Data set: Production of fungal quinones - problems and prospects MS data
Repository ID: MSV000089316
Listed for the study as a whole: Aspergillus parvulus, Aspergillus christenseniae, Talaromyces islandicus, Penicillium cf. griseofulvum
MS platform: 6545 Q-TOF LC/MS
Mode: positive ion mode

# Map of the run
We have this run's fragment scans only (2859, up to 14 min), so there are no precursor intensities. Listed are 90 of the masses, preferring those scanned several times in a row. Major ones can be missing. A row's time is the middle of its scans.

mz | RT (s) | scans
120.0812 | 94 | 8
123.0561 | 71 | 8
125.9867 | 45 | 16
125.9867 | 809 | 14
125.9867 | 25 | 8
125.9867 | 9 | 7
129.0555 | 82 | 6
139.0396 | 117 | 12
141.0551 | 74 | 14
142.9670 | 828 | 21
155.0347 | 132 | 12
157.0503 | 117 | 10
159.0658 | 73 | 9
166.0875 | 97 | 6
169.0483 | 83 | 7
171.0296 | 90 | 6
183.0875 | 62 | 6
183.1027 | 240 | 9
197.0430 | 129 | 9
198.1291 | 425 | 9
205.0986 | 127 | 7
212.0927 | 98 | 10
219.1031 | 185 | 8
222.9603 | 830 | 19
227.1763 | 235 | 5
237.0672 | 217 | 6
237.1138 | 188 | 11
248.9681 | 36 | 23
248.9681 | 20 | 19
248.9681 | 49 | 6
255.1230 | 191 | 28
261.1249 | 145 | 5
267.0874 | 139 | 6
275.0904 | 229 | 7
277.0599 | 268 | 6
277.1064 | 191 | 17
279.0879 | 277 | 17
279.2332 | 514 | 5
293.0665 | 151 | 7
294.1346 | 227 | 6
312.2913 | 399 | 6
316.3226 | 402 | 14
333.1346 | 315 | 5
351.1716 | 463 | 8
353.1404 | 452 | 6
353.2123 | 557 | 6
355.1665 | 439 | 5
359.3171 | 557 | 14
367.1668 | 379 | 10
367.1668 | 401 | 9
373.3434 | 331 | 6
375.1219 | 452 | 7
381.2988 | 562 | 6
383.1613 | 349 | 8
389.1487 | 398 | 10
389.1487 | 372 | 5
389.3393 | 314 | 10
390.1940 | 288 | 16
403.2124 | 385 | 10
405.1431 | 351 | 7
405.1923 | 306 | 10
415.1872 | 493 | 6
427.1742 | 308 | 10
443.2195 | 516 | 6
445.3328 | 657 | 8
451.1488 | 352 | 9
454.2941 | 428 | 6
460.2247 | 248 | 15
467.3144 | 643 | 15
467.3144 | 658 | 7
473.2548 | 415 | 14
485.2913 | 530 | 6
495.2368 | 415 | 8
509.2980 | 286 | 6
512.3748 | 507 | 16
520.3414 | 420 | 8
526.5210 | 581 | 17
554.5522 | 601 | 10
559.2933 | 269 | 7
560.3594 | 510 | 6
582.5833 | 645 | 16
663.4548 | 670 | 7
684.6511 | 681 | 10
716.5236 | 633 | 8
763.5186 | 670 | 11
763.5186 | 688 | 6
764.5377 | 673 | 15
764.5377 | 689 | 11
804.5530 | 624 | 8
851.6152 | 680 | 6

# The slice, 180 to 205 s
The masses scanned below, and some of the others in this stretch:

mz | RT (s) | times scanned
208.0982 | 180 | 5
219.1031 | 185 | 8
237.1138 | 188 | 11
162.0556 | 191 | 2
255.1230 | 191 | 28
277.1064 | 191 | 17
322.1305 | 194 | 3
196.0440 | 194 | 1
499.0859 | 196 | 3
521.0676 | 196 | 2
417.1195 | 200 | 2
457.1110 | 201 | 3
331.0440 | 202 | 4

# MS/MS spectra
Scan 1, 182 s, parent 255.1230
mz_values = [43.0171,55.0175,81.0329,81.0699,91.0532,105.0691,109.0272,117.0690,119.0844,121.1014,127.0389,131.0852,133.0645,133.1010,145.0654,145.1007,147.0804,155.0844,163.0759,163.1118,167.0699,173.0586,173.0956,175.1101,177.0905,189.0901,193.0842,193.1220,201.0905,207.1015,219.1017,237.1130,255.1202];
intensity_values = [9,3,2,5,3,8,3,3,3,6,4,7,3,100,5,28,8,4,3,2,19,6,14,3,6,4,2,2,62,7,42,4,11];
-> Ion C13H19O5+, likely [M+H]+ of C13H18O5; structure open.
Assigned peaks: 255.1202 = C13H19O5+ precursor | 237.1130 = C13H17O4+ loss of H2O | 219.1017 = C13H15O3+ loss of 2 H2O | 207.1015 = C12H15O3+ loss of CH4O2 | 201.0905 = C13H13O2+ loss of 3 H2O | 177.0905 = C11H13O2+ loss of C2H6O3 | 173.0956 = C12H13O+ | 173.0586 = C11H9O2+ | 167.0699 = C9H11O3+ loss of C4H8O2 | 147.0804 = C10H11O+ | 145.1007 = C11H13+ | 145.0654 = C10H9O+ | 133.1010 = C10H13+ | 131.0852 = C10H11+ | 127.0389 = C6H7O3+ | 121.1014 = C9H13+ | 105.0691 = C8H9+ | 81.0699 = C6H9+ | 43.0171 = C2H3O+

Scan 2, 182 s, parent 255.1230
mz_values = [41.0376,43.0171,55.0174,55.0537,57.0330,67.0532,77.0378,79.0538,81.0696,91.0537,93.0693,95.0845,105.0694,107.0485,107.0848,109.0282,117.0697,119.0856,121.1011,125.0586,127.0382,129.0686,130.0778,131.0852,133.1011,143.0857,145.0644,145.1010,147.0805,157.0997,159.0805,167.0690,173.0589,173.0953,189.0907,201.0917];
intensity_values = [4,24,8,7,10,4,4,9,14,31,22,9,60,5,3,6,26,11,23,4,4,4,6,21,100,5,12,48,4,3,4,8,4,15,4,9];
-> Ion C13H19O5+, likely [M+H]+ of C13H18O5; structure open.
Assigned peaks: 201.0917 = C13H13O2+ loss of 3 H2O | 189.0907 = C12H13O2+ | 173.0953 = C12H13O+ | 167.0690 = C9H11O3+ loss of C4H8O2 | 145.1010 = C11H13+ | 145.0644 = C10H9O+ | 143.0857 = C11H11+ | 133.1011 = C10H13+ | 131.0852 = C10H11+ | 127.0382 = C6H7O3+ | 121.1011 = C9H13+ | 119.0856 = C9H11+ | 117.0697 = C9H9+ | 109.0282 = C6H5O2+ | 107.0485 = C7H7O+ | 105.0694 = C8H9+ | 95.0845 = C7H11+ | 93.0693 = C7H9+ | 91.0537 = C7H7+ | 81.0696 = C6H9+ | 79.0538 = C6H7+ | 77.0378 = C6H5+ | 57.0330 = C3H5O+ | 55.0537 = C4H7+ | 55.0174 = C3H3O+ | 43.0171 = C2H3O+

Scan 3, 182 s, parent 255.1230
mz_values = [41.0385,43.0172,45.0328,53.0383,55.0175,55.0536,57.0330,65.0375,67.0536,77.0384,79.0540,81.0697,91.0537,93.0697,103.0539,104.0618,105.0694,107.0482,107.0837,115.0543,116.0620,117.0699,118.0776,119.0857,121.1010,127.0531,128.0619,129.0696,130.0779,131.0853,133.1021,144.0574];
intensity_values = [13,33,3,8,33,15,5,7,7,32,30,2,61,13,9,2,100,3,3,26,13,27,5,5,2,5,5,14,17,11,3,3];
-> Ion C13H19O5+, likely [M+H]+ of C13H18O5; structure open.
Assigned peaks: 131.0853 = C10H11+ | 130.0779 = C10H10+• | 129.0696 = C10H9+ | 127.0531 = C10H7+ | 119.0857 = C9H11+ | 117.0699 = C9H9+ | 116.0620 = C9H8+• | 115.0543 = C9H7+ | 105.0694 = C8H9+ | 103.0539 = C8H7+ | 93.0697 = C7H9+ | 91.0537 = C7H7+ | 79.0540 = C6H7+ | 77.0384 = C6H5+ | 67.0536 = C5H7+ | 65.0375 = C5H5+ | 57.0330 = C3H5O+ | 55.0536 = C4H7+ | 55.0175 = C3H3O+ | 53.0383 = C4H5+ | 43.0172 = C2H3O+ | 41.0385 = C3H5+

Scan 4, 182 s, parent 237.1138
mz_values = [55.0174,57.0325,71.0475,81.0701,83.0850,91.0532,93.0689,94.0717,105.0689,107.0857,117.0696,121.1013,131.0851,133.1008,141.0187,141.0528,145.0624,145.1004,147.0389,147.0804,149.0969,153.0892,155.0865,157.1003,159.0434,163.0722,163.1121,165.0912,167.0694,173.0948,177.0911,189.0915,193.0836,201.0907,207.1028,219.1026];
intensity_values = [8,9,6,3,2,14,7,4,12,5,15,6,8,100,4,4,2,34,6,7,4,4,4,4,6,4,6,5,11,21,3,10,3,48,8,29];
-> Ion C13H17O4+, likely [M+H]+ of C13H16O4; structure open.
Assigned peaks: 219.1026 = C13H15O3+ loss of H2O | 201.0907 = C13H13O2+ loss of 2 H2O | 189.0915 = C12H13O2+ loss of CH4O2 | 173.0948 = C12H13O+ loss of CH2O2 + H2O | 167.0694 = C9H11O3+ loss of C4H6O | 165.0912 = C10H13O2+ loss of C3H4O2 | 163.1121 = C11H15O+ loss of C2H2O3 | 159.0434 = C10H7O2+ | 147.0804 = C10H11O+ loss of C3H6O3 | 145.1004 = C11H13+ loss of C2H4O4 | 133.1008 = C10H13+ | 131.0851 = C10H11+ | 121.1013 = C9H13+ | 117.0696 = C9H9+ | 107.0857 = C8H11+ | 105.0689 = C8H9+ | 93.0689 = C7H9+ | 91.0532 = C7H7+ | 57.0325 = C3H5O+ | 55.0174 = C3H3O+

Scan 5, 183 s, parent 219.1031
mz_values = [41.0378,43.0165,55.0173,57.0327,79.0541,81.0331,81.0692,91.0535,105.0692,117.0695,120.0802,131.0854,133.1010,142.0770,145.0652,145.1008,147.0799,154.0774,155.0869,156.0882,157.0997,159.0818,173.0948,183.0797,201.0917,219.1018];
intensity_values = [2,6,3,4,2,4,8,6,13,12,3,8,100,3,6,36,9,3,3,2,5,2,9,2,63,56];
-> The ion is C13H15O3+.
Assigned peaks: 219.1018 = C13H15O3+ precursor | 201.0917 = C13H13O2+ loss of H2O | 173.0948 = C12H13O+ loss of CH2O2 | 157.0997 = C12H13+ loss of CH2O3 | 147.0799 = C10H11O+ loss of C3H4O2 | 145.1008 = C11H13+ loss of C2H2O3 | 145.0652 = C10H9O+ loss of C3H6O2 | 133.1010 = C10H13+ loss of C3H2O3 | 131.0854 = C10H11+ loss of C3H4O3 | 117.0695 = C9H9+ | 105.0692 = C8H9+ | 91.0535 = C7H7+ | 81.0692 = C6H9+ | 57.0327 = C3H5O+ | 43.0165 = C2H3O+

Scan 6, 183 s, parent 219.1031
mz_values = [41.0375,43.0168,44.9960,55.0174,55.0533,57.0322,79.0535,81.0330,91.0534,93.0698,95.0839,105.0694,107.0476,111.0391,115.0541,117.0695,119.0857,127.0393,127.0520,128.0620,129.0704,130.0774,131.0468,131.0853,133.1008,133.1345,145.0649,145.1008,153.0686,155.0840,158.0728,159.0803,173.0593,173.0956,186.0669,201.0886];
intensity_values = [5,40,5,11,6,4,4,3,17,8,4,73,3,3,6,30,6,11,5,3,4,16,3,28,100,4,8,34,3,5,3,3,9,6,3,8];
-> The ion is C13H15O3+.
Assigned peaks: 173.0956 = C12H13O+ loss of CH2O2 | 173.0593 = C11H9O2+ loss of C2H6O | 155.0840 = C12H11+ loss of CH2O2 + H2O | 145.1008 = C11H13+ loss of C2H2O3 | 145.0649 = C10H9O+ loss of C3H6O2 | 133.1008 = C10H13+ loss of C3H2O3 | 131.0853 = C10H11+ loss of C3H4O3 | 130.0774 = C10H10+• | 129.0704 = C10H9+ loss of C3H6O3 | 127.0393 = C6H7O3+ loss of C7H8 | 119.0857 = C9H11+ | 117.0695 = C9H9+ | 115.0541 = C9H7+ | 105.0694 = C8H9+ | 93.0698 = C7H9+ | 91.0534 = C7H7+ | 55.0533 = C4H7+ | 55.0174 = C3H3O+ | 44.9960 = CHO2+ | 43.0168 = C2H3O+ | 41.0375 = C3H5+

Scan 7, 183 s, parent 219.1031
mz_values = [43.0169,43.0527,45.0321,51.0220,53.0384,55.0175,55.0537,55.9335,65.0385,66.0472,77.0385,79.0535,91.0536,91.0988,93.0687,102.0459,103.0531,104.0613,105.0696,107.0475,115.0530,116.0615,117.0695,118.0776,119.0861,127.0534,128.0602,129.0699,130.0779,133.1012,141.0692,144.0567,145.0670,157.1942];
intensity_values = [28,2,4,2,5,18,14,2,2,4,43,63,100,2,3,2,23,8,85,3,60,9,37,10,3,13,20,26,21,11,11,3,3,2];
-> The ion is C13H15O3+.
Assigned peaks: 141.0692 = C11H9+ loss of C2H6O3 | 133.1012 = C10H13+ loss of C3H2O3 | 130.0779 = C10H10+• | 129.0699 = C10H9+ loss of C3H6O3 | 127.0534 = C10H7+ loss of C3H8O3 | 118.0776 = C9H10+• | 117.0695 = C9H9+ | 115.0530 = C9H7+ | 105.0696 = C8H9+ | 103.0531 = C8H7+ | 91.0536 = C7H7+ | 79.0535 = C6H7+ | 77.0385 = C6H5+ | 55.0537 = C4H7+ | 55.0175 = C3H3O+ | 53.0384 = C4H5+ | 45.0321 = C2H5O+ | 43.0169 = C2H3O+

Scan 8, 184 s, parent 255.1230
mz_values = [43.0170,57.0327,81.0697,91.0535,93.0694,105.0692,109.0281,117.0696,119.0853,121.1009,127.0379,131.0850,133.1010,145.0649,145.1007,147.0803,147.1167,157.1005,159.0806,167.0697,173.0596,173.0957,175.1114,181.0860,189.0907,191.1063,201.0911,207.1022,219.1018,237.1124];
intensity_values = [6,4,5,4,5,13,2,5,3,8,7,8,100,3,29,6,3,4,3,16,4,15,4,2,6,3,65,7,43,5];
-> Ion C13H19O5+, likely [M+H]+ of C13H18O5; structure open.
Assigned peaks: 237.1124 = C13H17O4+ loss of H2O | 219.1018 = C13H15O3+ loss of 2 H2O | 207.1022 = C12H15O3+ loss of CH4O2 | 201.0911 = C13H13O2+ loss of 3 H2O | 189.0907 = C12H13O2+ | 173.0957 = C12H13O+ | 173.0596 = C11H9O2+ | 167.0697 = C9H11O3+ loss of C4H8O2 | 157.1005 = C12H13+ | 147.0803 = C10H11O+ | 145.1007 = C11H13+ | 133.1010 = C10H13+ | 131.0850 = C10H11+ | 127.0379 = C6H7O3+ | 121.1009 = C9H13+ | 117.0696 = C9H9+ | 105.0692 = C8H9+ | 93.0694 = C7H9+ | 81.0697 = C6H9+ | 43.0170 = C2H3O+

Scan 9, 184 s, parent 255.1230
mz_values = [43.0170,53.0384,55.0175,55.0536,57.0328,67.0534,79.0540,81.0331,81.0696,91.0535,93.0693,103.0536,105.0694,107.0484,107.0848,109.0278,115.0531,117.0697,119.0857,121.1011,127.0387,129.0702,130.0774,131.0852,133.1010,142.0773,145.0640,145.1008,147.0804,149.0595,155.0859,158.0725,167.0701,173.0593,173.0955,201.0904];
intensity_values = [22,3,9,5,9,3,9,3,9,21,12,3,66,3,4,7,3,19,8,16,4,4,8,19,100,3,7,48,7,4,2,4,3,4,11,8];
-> Ion C13H19O5+, likely [M+H]+ of C13H18O5; structure open.
Assigned peaks: 201.0904 = C13H13O2+ loss of 3 H2O | 173.0955 = C12H13O+ | 173.0593 = C11H9O2+ | 149.0595 = C9H9O2+ | 147.0804 = C10H11O+ | 145.1008 = C11H13+ | 145.0640 = C10H9O+ | 133.1010 = C10H13+ | 131.0852 = C10H11+ | 127.0387 = C6H7O3+ | 121.1011 = C9H13+ | 119.0857 = C9H11+ | 117.0697 = C9H9+ | 109.0278 = C6H5O2+ | 107.0848 = C8H11+ | 105.0694 = C8H9+ | 93.0693 = C7H9+ | 91.0535 = C7H7+ | 81.0696 = C6H9+ | 79.0540 = C6H7+ | 57.0328 = C3H5O+ | 55.0536 = C4H7+ | 55.0175 = C3H3O+ | 43.0170 = C2H3O+

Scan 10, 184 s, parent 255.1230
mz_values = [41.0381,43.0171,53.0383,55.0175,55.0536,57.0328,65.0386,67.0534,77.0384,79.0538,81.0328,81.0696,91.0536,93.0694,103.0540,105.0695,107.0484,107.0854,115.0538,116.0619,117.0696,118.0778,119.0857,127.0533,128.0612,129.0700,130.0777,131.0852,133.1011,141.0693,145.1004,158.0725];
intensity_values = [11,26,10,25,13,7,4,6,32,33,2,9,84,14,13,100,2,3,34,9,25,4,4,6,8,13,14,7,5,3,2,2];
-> Ion C13H19O5+, likely [M+H]+ of C13H18O5; structure open.
Assigned peaks: 133.1011 = C10H13+ | 131.0852 = C10H11+ | 130.0777 = C10H10+• | 129.0700 = C10H9+ | 127.0533 = C10H7+ | 117.0696 = C9H9+ | 115.0538 = C9H7+ | 105.0695 = C8H9+ | 103.0540 = C8H7+ | 93.0694 = C7H9+ | 91.0536 = C7H7+ | 81.0696 = C6H9+ | 79.0538 = C6H7+ | 77.0384 = C6H5+ | 67.0534 = C5H7+ | 65.0386 = C5H5+ | 57.0328 = C3H5O+ | 55.0536 = C4H7+ | 55.0175 = C3H3O+ | 53.0383 = C4H5+ | 43.0171 = C2H3O+ | 41.0381 = C3H5+

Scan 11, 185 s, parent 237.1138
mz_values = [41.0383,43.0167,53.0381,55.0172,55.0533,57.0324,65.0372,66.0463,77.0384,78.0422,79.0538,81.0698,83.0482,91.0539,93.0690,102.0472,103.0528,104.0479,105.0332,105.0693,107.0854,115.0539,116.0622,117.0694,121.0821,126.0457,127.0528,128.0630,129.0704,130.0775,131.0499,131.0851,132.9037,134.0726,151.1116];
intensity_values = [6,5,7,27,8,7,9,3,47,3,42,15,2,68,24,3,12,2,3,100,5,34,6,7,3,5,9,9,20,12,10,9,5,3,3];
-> Ion C13H17O4+, likely [M+H]+ of C13H16O4; structure open.
Assigned peaks: 131.0851 = C10H11+ | 131.0499 = C9H7O+ | 130.0775 = C10H10+• | 129.0704 = C10H9+ | 127.0528 = C10H7+ | 117.0694 = C9H9+ | 115.0539 = C9H7+ | 107.0854 = C8H11+ | 105.0693 = C8H9+ | 103.0528 = C8H7+ | 93.0690 = C7H9+ | 91.0539 = C7H7+ | 81.0698 = C6H9+ | 79.0538 = C6H7+ | 77.0384 = C6H5+ | 65.0372 = C5H5+ | 57.0324 = C3H5O+ | 55.0533 = C4H7+ | 55.0172 = C3H3O+ | 53.0381 = C4H5+ | 43.0167 = C2H3O+ | 41.0383 = C3H5+

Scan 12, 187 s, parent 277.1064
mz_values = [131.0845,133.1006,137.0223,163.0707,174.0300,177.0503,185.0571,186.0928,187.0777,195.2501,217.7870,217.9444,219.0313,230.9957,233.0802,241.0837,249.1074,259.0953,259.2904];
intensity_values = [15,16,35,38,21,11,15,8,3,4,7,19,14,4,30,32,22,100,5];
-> Elutes with scan 1, and the two masses fit one molecule, C13H18O5, as [M+H]+ there and [M+Na]+ here. Without that clue: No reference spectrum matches. Formula: undetermined. Mass differences fit 2 H2O to 241.0837. Small ions: 133.1006 C10H13+.

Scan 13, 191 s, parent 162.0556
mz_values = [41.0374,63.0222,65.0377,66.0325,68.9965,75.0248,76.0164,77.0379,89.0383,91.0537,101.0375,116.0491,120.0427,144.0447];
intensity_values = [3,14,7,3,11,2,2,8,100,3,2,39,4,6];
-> Tentatively 2,4-Quinolinediol, Oc1cc(O)c2ccccc2n1 (C9H7NO2, [M+H]+). Likely class: Quinolines and derivatives.
Possible structures for C9H7NO2 [M+H]+ (probability): 2,4-Quinolinediol, Oc1cc(O)c2ccccc2n1 (61%) | 2,8-Quinolinediol, O=c1ccc2cccc(O)c2[nH]1 (4%) | none of these (35%)
Assigned peaks: 144.0447 = C9H6NO+ loss of H2O | 116.0491 = C8H6N+ loss of CH2O2 | 89.0383 = C7H5+ loss of C2H3NO2 | 77.0379 = C6H5+ loss of C3H3NO2 | 68.9965 = C3HO2+ loss of C6H7N | 65.0377 = C5H5+ loss of C4H3NO2 | 63.0222 = C5H3+ loss of C4H5NO2

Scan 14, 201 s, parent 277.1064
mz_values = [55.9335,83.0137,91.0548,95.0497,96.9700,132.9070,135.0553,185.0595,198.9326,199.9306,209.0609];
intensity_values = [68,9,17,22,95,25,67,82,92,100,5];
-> This mass peaks at the same time as that of scan 1, and the two masses fit one molecule, C13H18O5, as [M+H]+ there and [M+Na]+ here. Without that clue: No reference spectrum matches. Formula: undetermined. Small ions: 95.0497 C6H7O+, 91.0548 C7H7+, 83.0137 C4H3O2+. Often a marker: 91.0548 (benzyl or tropylium); isomers are possible.

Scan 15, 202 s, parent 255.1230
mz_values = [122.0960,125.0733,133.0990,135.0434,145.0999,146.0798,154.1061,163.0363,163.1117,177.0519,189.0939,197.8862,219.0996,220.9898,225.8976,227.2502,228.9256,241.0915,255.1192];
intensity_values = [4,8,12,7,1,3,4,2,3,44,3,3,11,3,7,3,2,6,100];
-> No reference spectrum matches. Formula: undetermined. Mass differences fit 2 H2O to 219.0996. Small ions: 122.0960 C8H12N+.

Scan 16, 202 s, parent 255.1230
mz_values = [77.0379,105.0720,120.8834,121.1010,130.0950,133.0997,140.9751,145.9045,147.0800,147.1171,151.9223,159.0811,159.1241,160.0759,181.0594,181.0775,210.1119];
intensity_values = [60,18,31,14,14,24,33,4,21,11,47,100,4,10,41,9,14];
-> Ion C13H19O5+, likely [M+H]+ of C13H18O5; structure open. A better scan would help confirm this.
Assigned peaks: 159.0811 = C11H11O+ | 147.1171 = C11H15+ | 147.0800 = C10H11O+ | 133.0997 = C10H13+ | 121.1010 = C9H13+ | 77.0379 = C6H5+

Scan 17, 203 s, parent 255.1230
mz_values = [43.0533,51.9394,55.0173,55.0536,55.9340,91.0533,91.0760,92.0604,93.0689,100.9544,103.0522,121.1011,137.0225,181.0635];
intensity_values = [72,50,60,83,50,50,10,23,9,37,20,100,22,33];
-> Ion C13H19O5+, likely [M+H]+ of C13H18O5; structure open. A better scan would help confirm this.
Assigned peaks: 137.0225 = C7H5O3+ | 121.1011 = C9H13+ | 93.0689 = C7H9+ | 91.0760 = C4H11O2+ | 91.0533 = C7H7+ | 55.0536 = C4H7+ | 55.0173 = C3H3O+ | 43.0533 = C3H7+

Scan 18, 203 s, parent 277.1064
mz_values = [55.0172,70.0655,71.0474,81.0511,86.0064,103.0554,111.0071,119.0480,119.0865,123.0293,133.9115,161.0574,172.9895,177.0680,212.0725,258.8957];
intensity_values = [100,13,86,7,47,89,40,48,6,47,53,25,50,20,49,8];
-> This mass peaks at the same time as that of scan 1, and together they fit one molecule, C13H18O5, as [M+H]+ there and [M+Na]+ here. Without that clue: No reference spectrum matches. Formula: undetermined. Small ions: 111.0071 C5H3O3+, 70.0655 C4H8N+, 55.0172 C3H3O+.

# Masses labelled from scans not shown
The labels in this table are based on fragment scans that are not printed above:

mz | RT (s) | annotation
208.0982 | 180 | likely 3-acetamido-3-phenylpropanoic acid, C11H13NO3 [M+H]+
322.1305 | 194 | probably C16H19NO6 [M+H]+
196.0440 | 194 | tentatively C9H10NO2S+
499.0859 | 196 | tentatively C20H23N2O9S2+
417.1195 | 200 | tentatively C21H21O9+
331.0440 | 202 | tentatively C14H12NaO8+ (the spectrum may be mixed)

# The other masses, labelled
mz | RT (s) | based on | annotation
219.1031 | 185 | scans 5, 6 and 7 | C13H15O3+
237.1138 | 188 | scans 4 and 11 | probably C13H16O4 [M+H]+
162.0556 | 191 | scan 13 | tentatively 2,4-Quinolinediol, C9H7NO2 [M+H]+
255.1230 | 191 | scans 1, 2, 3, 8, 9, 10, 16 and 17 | probably C13H18O5 [M+H]+
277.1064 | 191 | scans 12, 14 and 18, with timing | probably [M+Na]+ of the molecule that gives 255.1230 (C13H18O5)
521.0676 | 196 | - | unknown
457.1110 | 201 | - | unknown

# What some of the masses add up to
- At 191 s, 2 masses probably come from one molecule, C13H18O5: 255.1230 [M+H]+ and 277.1064 [M+Na]+.